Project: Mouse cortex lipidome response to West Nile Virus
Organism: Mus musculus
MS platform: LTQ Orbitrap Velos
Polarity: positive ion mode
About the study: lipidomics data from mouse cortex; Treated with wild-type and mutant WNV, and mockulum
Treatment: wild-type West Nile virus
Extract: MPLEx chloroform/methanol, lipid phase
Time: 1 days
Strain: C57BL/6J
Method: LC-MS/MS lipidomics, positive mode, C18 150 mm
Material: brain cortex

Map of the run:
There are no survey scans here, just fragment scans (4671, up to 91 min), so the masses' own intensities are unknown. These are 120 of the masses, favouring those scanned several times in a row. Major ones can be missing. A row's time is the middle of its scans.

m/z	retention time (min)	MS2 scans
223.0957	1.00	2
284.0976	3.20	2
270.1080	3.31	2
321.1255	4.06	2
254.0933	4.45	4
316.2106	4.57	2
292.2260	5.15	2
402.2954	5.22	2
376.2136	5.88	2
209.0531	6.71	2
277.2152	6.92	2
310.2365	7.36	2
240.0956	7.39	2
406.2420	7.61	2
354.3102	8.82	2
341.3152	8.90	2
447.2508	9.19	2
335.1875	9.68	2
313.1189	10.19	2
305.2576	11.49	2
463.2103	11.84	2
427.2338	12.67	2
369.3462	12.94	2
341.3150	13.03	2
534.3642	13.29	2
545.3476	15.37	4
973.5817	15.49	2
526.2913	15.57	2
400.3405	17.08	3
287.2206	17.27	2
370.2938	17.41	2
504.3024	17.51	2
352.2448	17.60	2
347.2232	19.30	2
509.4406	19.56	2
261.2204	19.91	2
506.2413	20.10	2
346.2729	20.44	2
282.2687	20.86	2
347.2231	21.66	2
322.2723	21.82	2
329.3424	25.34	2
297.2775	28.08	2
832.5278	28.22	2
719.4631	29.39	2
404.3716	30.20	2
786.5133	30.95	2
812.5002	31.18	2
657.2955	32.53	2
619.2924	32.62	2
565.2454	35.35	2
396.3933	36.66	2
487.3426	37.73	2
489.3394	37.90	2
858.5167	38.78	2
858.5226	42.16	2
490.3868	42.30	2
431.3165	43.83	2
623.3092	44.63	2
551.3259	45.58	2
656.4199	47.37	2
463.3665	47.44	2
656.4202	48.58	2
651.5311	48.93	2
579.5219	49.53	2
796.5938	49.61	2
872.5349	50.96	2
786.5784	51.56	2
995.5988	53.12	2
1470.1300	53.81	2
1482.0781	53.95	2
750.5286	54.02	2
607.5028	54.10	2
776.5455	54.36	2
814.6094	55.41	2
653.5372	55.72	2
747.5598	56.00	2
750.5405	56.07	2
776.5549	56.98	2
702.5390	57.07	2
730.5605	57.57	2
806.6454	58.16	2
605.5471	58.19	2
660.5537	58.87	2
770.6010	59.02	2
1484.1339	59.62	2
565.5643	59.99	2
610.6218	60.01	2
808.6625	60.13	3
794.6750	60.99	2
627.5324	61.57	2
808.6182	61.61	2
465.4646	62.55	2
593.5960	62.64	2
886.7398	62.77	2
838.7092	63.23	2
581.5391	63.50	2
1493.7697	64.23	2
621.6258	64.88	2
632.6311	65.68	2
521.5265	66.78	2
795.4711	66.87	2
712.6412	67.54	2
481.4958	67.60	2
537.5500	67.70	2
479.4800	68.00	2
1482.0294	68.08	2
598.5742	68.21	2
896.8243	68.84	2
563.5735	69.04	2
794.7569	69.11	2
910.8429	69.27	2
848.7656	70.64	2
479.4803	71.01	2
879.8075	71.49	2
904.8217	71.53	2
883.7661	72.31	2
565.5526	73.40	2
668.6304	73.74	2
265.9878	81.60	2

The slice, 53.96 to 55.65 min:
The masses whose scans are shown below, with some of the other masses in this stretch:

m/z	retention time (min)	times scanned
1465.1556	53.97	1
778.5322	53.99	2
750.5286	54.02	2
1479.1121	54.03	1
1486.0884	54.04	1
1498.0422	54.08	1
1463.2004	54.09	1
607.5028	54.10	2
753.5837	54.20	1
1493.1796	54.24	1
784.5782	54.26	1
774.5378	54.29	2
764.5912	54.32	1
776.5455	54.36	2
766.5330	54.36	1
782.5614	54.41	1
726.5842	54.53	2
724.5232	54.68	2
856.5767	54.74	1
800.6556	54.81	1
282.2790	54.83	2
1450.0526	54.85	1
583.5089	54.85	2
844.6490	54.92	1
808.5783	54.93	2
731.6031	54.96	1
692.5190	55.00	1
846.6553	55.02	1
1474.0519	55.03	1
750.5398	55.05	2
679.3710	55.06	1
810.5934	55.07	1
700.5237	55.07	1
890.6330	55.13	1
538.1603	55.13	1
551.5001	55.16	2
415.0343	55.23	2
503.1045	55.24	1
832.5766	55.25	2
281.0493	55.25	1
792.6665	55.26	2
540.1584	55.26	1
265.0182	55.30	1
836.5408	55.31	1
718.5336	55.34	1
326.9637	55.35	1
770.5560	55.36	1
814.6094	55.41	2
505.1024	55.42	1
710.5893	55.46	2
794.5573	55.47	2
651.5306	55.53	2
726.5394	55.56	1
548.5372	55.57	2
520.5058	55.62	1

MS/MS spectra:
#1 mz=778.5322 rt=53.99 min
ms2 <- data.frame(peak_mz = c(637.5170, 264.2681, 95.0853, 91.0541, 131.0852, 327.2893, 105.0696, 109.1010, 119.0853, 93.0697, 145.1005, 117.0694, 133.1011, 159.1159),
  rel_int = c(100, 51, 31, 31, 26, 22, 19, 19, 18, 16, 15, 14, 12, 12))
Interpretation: Ion formula C44H77NO8P+; adduct and structure open. (p = 0.97). Class: Glycerophospholipids.
Annotated peaks:
  637.5170 = C42H69O4+
  327.2893 = C20H39O3+
  264.2681 = C18H34N+
  159.1159 = C12H15+
  145.1005 = C11H13+
  133.1011 = C10H13+
  131.0852 = C10H11+
  119.0853 = C9H11+
  117.0694 = C9H9+
  109.1010 = C8H13+
  105.0696 = C8H9+
  95.0853 = C7H11+
  93.0697 = C7H9+
  91.0541 = C7H7+

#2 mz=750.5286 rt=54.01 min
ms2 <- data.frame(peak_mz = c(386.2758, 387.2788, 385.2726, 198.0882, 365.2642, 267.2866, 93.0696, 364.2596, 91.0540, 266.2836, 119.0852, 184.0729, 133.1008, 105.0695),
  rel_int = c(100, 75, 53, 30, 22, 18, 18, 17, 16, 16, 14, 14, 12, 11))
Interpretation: Low-mass fragments fit 133.1008 C10H13+, 119.0852 C9H11+, 105.0695 C8H9+, 93.0696 C7H9+, 91.0540 C7H7+.

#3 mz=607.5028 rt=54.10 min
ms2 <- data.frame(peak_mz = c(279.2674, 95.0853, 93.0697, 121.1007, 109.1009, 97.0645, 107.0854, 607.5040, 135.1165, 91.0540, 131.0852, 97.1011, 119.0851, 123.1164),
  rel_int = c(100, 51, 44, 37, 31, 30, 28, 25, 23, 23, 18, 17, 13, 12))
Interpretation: Tentative composition C41H67O3+.
Annotated peaks:
  607.5040 = C41H67O3+ (precursor)
  279.2674 = C19H35O+
  135.1165 = C10H15+
  131.0852 = C10H11+
  123.1164 = C9H15+
  121.1007 = C9H13+
  119.0851 = C9H11+
  109.1009 = C8H13+
  107.0854 = C8H11+
  97.1011 = C7H13+
  97.0645 = C6H9O+
  95.0853 = C7H11+
  93.0697 = C7H9+
  91.0540 = C7H7+

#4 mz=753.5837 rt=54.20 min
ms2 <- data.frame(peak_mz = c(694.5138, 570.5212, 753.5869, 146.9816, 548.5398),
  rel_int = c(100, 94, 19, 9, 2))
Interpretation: Likely the lipid SM 36:1;O2 (C41H83N2O6P, [M+Na]+). (p = 0.80).
Annotated peaks:
  753.5869 = C41H83N2NaO6P+ (precursor)
  694.5138 = C38H74NNaO6P+ (loss of C3H9N)
  146.9816 = C2H5NaO4P+

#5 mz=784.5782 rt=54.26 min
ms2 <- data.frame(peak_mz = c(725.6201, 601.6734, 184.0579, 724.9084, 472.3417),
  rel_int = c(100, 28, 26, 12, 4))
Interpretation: Tentative composition C44H83NO8P+. This scan alone may not settle the call.

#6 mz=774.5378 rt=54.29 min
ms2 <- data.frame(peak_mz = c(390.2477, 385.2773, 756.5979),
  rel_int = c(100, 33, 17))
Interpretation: Tentative composition C45H77NO7P+. This scan alone may not settle the call.

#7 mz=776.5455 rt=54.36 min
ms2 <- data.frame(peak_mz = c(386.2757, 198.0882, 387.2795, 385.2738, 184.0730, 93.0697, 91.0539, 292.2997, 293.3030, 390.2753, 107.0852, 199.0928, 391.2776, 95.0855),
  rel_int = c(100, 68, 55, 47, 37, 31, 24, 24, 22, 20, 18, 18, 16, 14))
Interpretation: Low-mass fragments fit 107.0852 C8H11+, 95.0855 C7H11+, 93.0697 C7H9+, 91.0539 C7H7+.

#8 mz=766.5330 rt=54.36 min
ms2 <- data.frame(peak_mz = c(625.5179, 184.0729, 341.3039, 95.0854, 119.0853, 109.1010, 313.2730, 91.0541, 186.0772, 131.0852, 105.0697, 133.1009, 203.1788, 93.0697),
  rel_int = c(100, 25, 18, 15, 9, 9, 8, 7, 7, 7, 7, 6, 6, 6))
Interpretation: Ion formula C43H77NO8P+; adduct and structure open. (p = 1.00). Class: Glycerophospholipids.
Annotated peaks:
  625.5179 = C41H69O4+
  341.3039 = C21H41O3+
  313.2730 = C19H37O3+
  203.1788 = C15H23+
  184.0729 = C5H15NO4P+
  133.1009 = C10H13+
  131.0852 = C10H11+
  119.0853 = C9H11+
  109.1010 = C8H13+
  105.0697 = C8H9+
  95.0854 = C7H11+
  93.0697 = C7H9+
  91.0541 = C7H7+

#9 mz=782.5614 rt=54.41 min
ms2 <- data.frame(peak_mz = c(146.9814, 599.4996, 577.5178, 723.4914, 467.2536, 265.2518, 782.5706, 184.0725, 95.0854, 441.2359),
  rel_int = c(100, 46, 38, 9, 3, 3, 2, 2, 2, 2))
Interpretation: [M+Na]+ of PC 34:1, C42H82NO8P. (p = 0.97).
Annotated peaks:
  782.5706 = C42H82NNaO8P+ (precursor)
  723.4914 = C39H73NaO8P+ (loss of C3H9N)
  146.9814 = C2H5NaO4P+

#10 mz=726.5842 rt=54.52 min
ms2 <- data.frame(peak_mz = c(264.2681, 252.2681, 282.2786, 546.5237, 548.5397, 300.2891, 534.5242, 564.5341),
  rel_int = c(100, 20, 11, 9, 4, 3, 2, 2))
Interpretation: The fragments point to hexosylceramide: HexCer 18:1;O2/18:1, C42H79NO8, [M+H]+.
Annotated peaks:
  548.5397 = C36H70NO2+
  546.5237 = C36H68NO2+
  282.2786 = C18H36NO+
  264.2681 = C18H34N+
  252.2681 = C17H34N+

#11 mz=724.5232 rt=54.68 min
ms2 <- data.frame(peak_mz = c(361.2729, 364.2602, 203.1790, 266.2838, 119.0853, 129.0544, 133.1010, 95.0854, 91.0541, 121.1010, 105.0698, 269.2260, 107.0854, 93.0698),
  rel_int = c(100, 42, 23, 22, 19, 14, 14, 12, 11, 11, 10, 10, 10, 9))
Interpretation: Ion formula C41H75NO7P+; adduct and structure open. (p = 1.00). Class: Glycerophospholipids.
Annotated peaks:
  364.2602 = C18H39NO4P+
  361.2729 = C23H37O3+
  269.2260 = C20H29+
  266.2838 = C18H36N+
  203.1790 = C15H23+
  133.1010 = C10H13+
  129.0544 = C6H9O3+
  121.1010 = C9H13+
  119.0853 = C9H11+
  107.0854 = C8H11+
  105.0698 = C8H9+
  95.0854 = C7H11+
  93.0698 = C7H9+
  91.0541 = C7H7+

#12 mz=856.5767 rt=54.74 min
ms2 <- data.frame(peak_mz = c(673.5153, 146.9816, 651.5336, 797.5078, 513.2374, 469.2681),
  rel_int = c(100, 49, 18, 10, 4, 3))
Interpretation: Tentatively the lipid PC 40:6 (C48H84NO8P, [M+Na]+). (p = 0.61).
Annotated peaks:
  797.5078 = C45H75NaO8P+ (loss of C3H9N)
  513.2374 = C27H39NaO6P+
  146.9816 = C2H5NaO4P+

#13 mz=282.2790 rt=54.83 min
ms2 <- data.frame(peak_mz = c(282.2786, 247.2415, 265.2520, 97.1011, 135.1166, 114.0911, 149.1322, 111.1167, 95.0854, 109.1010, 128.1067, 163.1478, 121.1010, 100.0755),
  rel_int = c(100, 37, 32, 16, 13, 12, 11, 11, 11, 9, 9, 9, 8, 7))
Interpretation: Tentatively the lipid FA 18:1 amide (C18H35NO, [M+H]+). (p = 0.50).
Annotated peaks:
  282.2786 = C18H36NO+ (precursor)
  265.2520 = C18H33O+ (loss of NH3)
  247.2415 = C18H31+ (loss of H2O + NH3)
  149.1322 = C11H17+
  135.1166 = C10H15+
  128.1067 = C7H14NO+
  121.1010 = C9H13+
  114.0911 = C6H12NO+
  111.1167 = C8H15+
  109.1010 = C8H13+
  100.0755 = C5H10NO+
  97.1011 = C7H13+
  95.0854 = C7H11+

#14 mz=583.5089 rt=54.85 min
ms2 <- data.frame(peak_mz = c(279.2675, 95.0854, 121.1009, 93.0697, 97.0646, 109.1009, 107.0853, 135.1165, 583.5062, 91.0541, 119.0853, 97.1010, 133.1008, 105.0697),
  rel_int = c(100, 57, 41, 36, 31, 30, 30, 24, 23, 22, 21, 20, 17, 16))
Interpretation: Tentative composition C39H67O3+. (p = 0.51).
Annotated peaks:
  583.5062 = C39H67O3+ (precursor)
  279.2675 = C19H35O+
  135.1165 = C10H15+
  133.1008 = C10H13+
  121.1009 = C9H13+
  119.0853 = C9H11+
  109.1009 = C8H13+
  107.0853 = C8H11+
  105.0697 = C8H9+
  97.1010 = C7H13+
  97.0646 = C6H9O+
  95.0854 = C7H11+
  93.0697 = C7H9+
  91.0541 = C7H7+

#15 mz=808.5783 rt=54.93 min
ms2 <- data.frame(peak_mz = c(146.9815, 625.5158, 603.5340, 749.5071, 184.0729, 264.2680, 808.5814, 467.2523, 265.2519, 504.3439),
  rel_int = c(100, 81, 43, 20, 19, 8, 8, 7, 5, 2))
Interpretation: Tentatively the lipid PC 36:2 (C44H84NO8P, [M+Na]+). This scan alone may not settle the call. (p = 0.64).
Annotated peaks:
  808.5814 = C44H84NNaO8P+ (precursor)
  749.5071 = C41H75NaO8P+ (loss of C3H9N)
  467.2523 = C23H41NaO6P+
  265.2519 = C18H33O+
  264.2680 = C18H34N+
  146.9815 = C2H5NaO4P+

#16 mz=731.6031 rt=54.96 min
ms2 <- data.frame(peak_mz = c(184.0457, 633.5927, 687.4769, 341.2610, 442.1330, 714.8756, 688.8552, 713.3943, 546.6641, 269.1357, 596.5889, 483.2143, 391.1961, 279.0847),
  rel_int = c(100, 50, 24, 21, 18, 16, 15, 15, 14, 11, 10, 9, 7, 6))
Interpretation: Tentative composition C41H84N2O6P+. This scan alone may not settle the call.

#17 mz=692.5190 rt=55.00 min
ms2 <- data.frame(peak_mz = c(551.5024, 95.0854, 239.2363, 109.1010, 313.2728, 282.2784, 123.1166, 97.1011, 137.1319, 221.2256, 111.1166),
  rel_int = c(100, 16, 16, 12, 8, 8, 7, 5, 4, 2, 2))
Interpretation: Fragments are those of a phosphatidylethanolamine. Mass fits PE 32:0, C37H74NO8P, as [M+H]+.
Annotated peaks:
  551.5024 = C35H67O4+
  313.2728 = C19H37O3+
  282.2784 = C18H36NO+
  239.2363 = C16H31O+
  137.1319 = C10H17+
  123.1166 = C9H15+
  109.1010 = C8H13+
  97.1011 = C7H13+
  95.0854 = C7H11+

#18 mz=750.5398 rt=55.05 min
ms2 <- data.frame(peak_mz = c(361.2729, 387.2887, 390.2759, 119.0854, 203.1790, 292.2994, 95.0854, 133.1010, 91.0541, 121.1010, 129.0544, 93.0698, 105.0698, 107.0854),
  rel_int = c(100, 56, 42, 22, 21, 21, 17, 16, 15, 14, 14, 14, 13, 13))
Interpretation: Ion formula C43H77NO7P+; adduct and structure open. (p = 1.00). Class: Glycerophospholipids.
Annotated peaks:
  390.2759 = C20H41NO4P+
  387.2887 = C25H39O3+
  361.2729 = C23H37O3+
  292.2994 = C20H38N+
  203.1790 = C15H23+
  133.1010 = C10H13+
  129.0544 = C6H9O3+
  121.1010 = C9H13+
  119.0854 = C9H11+
  107.0854 = C8H11+
  105.0698 = C8H9+
  95.0854 = C7H11+
  93.0698 = C7H9+
  91.0541 = C7H7+

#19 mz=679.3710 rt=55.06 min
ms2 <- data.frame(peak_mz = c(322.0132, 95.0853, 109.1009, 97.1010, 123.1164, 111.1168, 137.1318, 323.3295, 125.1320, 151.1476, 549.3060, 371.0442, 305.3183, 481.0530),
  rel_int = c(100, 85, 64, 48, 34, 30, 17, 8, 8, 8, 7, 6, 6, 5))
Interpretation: Low-mass fragments fit 151.1476 C11H19+, 137.1318 C10H17+, 125.1320 C9H17+, 123.1164 C9H15+, 111.1168 C8H15+, 109.1009 C8H13+, 97.1010 C7H13+, 95.0853 C7H11+. Formula candidates: C42H51N2O6+ 0.12.

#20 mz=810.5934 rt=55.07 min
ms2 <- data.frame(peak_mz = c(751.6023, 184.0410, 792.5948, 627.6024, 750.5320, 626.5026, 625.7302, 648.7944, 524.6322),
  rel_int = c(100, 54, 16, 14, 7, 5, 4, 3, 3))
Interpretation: Tentative composition C46H85NO8P+. This scan alone may not settle the call. (p = 0.69).
Annotated peaks:
  751.6023 = C45H84O6P+ (loss of CHNO2)

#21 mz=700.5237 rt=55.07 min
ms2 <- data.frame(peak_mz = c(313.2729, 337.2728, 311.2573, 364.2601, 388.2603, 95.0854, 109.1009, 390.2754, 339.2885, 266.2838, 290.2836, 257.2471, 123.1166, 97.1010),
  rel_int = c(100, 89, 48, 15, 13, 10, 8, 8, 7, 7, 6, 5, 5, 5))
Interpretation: Likely formula C39H74NO7P ([M+H]+, ion C39H75NO7P+). (p = 0.98). Class: Glycerophospholipids.
Annotated peaks:
  390.2754 = C20H41NO4P+
  388.2603 = C20H39NO4P+
  364.2601 = C18H39NO4P+
  339.2885 = C21H39O3+
  337.2728 = C21H37O3+
  313.2729 = C19H37O3+
  311.2573 = C19H35O3+
  290.2836 = C20H36N+
  266.2838 = C18H36N+
  257.2471 = C16H33O2+
  123.1166 = C9H15+
  109.1009 = C8H13+
  97.1010 = C7H13+
  95.0854 = C7H11+

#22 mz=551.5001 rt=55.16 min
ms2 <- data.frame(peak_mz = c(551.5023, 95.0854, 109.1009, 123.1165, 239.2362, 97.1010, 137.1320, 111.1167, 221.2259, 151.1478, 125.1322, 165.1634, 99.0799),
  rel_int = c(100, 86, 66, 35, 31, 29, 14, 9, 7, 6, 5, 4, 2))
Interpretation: Ion formula C35H67O4+; adduct and structure open. (p = 1.00). Class: Glycerolipids.
Annotated peaks:
  551.5023 = C35H67O4+ (precursor)
  239.2362 = C16H31O+
  221.2259 = C16H29+
  165.1634 = C12H21+
  151.1478 = C11H19+
  137.1320 = C10H17+
  125.1322 = C9H17+
  123.1165 = C9H15+
  111.1167 = C8H15+
  109.1009 = C8H13+
  97.1010 = C7H13+
  95.0854 = C7H11+

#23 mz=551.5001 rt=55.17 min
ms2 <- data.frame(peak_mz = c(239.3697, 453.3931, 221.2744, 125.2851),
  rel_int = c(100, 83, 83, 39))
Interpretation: Ion formula C35H67O4+; adduct and structure open. This scan alone may not settle the call.

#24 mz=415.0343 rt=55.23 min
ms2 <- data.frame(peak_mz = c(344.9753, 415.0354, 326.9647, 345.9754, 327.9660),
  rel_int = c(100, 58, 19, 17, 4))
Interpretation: Reads as inorganic or metal-containing ion. (p = 0.80)

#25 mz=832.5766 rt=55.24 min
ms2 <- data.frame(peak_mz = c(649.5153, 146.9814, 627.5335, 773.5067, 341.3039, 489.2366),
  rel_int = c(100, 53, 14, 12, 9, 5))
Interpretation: Tentatively the lipid PC 38:4 (C46H84NO8P, [M+Na]+). (p = 0.50).
Annotated peaks:
  773.5067 = C43H75NaO8P+ (loss of C3H9N)
  489.2366 = C25H39NaO6P+
  341.3039 = C21H41O3+
  146.9814 = C2H5NaO4P+

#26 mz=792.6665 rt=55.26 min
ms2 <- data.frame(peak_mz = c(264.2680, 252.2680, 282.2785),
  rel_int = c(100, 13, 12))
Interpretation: Tentatively the lipid HexCer 42:2;O2 (C48H91NO8, [M+H-H2O]+). (p = 0.55).
Annotated peaks:
  282.2785 = C18H36NO+
  264.2680 = C18H34N+
  252.2680 = C17H34N+

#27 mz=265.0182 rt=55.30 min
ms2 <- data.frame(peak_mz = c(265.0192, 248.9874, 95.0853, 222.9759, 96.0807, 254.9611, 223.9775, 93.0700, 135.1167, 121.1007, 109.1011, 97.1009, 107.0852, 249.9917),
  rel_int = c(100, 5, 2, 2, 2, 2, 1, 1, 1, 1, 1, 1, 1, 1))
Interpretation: Not annotated.

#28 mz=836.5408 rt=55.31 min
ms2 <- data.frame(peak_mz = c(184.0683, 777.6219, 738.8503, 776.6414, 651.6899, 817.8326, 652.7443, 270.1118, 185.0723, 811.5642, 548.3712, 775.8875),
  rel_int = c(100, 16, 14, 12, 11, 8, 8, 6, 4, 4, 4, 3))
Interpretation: Tentative composition C46H79NO10P+.

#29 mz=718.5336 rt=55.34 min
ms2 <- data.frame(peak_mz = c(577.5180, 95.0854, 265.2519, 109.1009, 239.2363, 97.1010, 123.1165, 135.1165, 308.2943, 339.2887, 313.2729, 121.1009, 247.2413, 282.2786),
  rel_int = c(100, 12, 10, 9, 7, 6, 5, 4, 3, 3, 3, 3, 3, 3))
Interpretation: Lipid: PE 34:1 (C39H76NO8P, [M+H]+).
Annotated peaks:
  577.5180 = C37H69O4+
  265.2519 = C18H33O+
  239.2363 = C16H31O+
  123.1165 = C9H15+
  109.1009 = C8H13+
  97.1010 = C7H13+
  95.0854 = C7H11+

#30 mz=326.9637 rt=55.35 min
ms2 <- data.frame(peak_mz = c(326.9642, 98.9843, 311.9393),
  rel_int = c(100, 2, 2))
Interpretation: Reads as inorganic or metal-containing ion. This scan alone may not settle the call. (p = 0.70)

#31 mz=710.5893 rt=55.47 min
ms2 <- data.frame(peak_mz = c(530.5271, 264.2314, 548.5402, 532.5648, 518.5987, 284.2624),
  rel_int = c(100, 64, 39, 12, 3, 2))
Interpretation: Likely the lipid HexCer 36:1;O2 (C42H81NO8, [M+H-H2O]+). (p = 0.79).
Annotated peaks:
  548.5402 = C36H70NO2+
  530.5271 = C36H68NO+
  264.2314 = C17H30NO+

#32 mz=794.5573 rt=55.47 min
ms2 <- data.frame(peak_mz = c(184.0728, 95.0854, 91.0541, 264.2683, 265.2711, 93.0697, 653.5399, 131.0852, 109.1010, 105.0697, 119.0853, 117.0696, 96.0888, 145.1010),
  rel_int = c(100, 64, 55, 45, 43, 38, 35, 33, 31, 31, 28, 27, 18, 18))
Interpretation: Tentative composition C45H79NO8P+. The selected precursor is its M+2 isotope peak. (p = 0.54)

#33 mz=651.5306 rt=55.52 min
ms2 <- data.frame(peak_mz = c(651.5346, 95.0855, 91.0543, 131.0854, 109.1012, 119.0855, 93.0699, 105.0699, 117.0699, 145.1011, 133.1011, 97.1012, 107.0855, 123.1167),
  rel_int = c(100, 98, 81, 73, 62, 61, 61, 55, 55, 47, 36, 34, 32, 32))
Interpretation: Likely formula C43H72O5 ([M+H-H2O]+, ion C43H71O4+). (p = 0.95). Class: Glycerolipids.
Annotated peaks:
  651.5346 = C43H71O4+ (precursor)
  145.1011 = C11H13+
  133.1011 = C10H13+
  131.0854 = C10H11+
  123.1167 = C9H15+
  119.0855 = C9H11+
  117.0699 = C9H9+
  109.1012 = C8H13+
  107.0855 = C8H11+
  105.0699 = C8H9+
  97.1012 = C7H13+
  95.0855 = C7H11+
  93.0699 = C7H9+
  91.0543 = C7H7+

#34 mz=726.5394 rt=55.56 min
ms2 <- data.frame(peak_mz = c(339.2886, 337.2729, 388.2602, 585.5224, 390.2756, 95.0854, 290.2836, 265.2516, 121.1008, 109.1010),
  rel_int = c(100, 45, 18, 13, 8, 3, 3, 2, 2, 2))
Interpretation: Likely formula C41H76NO7P ([M+H]+, ion C41H77NO7P+). (p = 0.96). Class: Glycerophospholipids.
Annotated peaks:
  585.5224 = C39H69O3+
  390.2756 = C20H41NO4P+
  388.2602 = C20H39NO4P+
  339.2886 = C21H39O3+
  337.2729 = C21H37O3+

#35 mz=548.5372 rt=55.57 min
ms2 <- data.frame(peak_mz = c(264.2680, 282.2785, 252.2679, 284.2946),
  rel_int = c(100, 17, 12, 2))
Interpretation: Cer 18:1;O2/18:0, C36H71NO3, [M+H-H2O]+; ceramide by its class-specific fragments.
Annotated peaks:
  282.2785 = C18H36NO+
  264.2680 = C18H34N+
  252.2679 = C17H34N+

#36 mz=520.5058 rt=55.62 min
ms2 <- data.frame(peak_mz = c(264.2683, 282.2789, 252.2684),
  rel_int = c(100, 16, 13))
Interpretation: The fragments point to ceramide: Cer 18:1;O2/16:0, C34H67NO3, [M+H-H2O]+.
Annotated peaks:
  282.2789 = C18H36NO+
  264.2683 = C18H34N+
  252.2684 = C17H34N+

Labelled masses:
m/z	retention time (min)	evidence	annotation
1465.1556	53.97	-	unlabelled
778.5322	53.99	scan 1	C44H77NO8P+
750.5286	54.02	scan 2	unlabelled
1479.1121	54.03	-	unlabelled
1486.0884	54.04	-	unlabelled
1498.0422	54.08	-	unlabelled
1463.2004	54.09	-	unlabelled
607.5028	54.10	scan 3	tentatively C41H67O3+
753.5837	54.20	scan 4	likely SM 36:1;O2, C41H83N2O6P [M+Na]+
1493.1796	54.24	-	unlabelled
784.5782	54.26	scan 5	tentatively C44H83NO8P+
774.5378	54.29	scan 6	tentatively C45H77NO7P+
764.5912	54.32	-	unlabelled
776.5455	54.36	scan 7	unlabelled
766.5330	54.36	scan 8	C43H77NO8P+
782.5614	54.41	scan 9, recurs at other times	PC 34:1, C42H82NO8P [M+Na]+ (perhaps background, or a peak's tail)
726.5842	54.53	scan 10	HexCer 18:1;O2/18:1, C42H79NO8 [M+H]+
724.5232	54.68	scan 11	C41H75NO7P+
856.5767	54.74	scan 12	tentatively PC 40:6, C48H84NO8P [M+Na]+
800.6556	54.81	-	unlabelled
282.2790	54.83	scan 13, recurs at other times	tentatively FA 18:1 amide, C18H35NO [M+H]+, usually a lab contaminant (perhaps background, or a peak's tail)
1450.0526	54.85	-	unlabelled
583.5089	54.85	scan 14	tentatively C39H67O3+
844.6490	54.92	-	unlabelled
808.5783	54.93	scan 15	tentatively PC 36:2, C44H84NO8P [M+Na]+
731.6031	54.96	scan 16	tentatively C41H84N2O6P+
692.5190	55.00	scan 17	PE 32:0, C37H74NO8P [M+H]+
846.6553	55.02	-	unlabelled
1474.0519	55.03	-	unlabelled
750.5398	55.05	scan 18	C43H77NO7P+
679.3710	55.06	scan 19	unlabelled
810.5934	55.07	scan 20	tentatively C46H85NO8P+
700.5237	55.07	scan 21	probably C39H74NO7P [M+H]+
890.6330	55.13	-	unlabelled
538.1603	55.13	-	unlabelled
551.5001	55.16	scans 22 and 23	C35H67O4+
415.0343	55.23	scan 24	probably an inorganic or metal-containing ion
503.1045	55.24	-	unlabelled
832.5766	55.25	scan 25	tentatively PC 38:4, C46H84NO8P [M+Na]+
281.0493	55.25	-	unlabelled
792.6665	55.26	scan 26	tentatively HexCer 42:2;O2, C48H91NO8 [M+H-H2O]+
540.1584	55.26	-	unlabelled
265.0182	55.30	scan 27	unlabelled
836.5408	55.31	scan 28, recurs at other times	tentatively C46H79NO10P+ (perhaps background, or a peak's tail)
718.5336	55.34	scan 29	PE 34:1, C39H76NO8P [M+H]+
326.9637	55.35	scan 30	probably an inorganic or metal-containing ion
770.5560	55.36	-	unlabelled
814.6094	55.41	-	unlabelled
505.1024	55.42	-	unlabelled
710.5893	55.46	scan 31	likely HexCer 36:1;O2, C42H81NO8 [M+H-H2O]+
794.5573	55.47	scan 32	perhaps an isotope peak of C45H79NO8P+
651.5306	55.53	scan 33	probably C43H72O5 [M+H-H2O]+
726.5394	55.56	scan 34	probably C41H76NO7P [M+H]+
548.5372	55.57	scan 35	Cer 18:1;O2/18:0, C36H71NO3 [M+H-H2O]+
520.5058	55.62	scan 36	Cer 18:1;O2/16:0, C34H67NO3 [M+H-H2O]+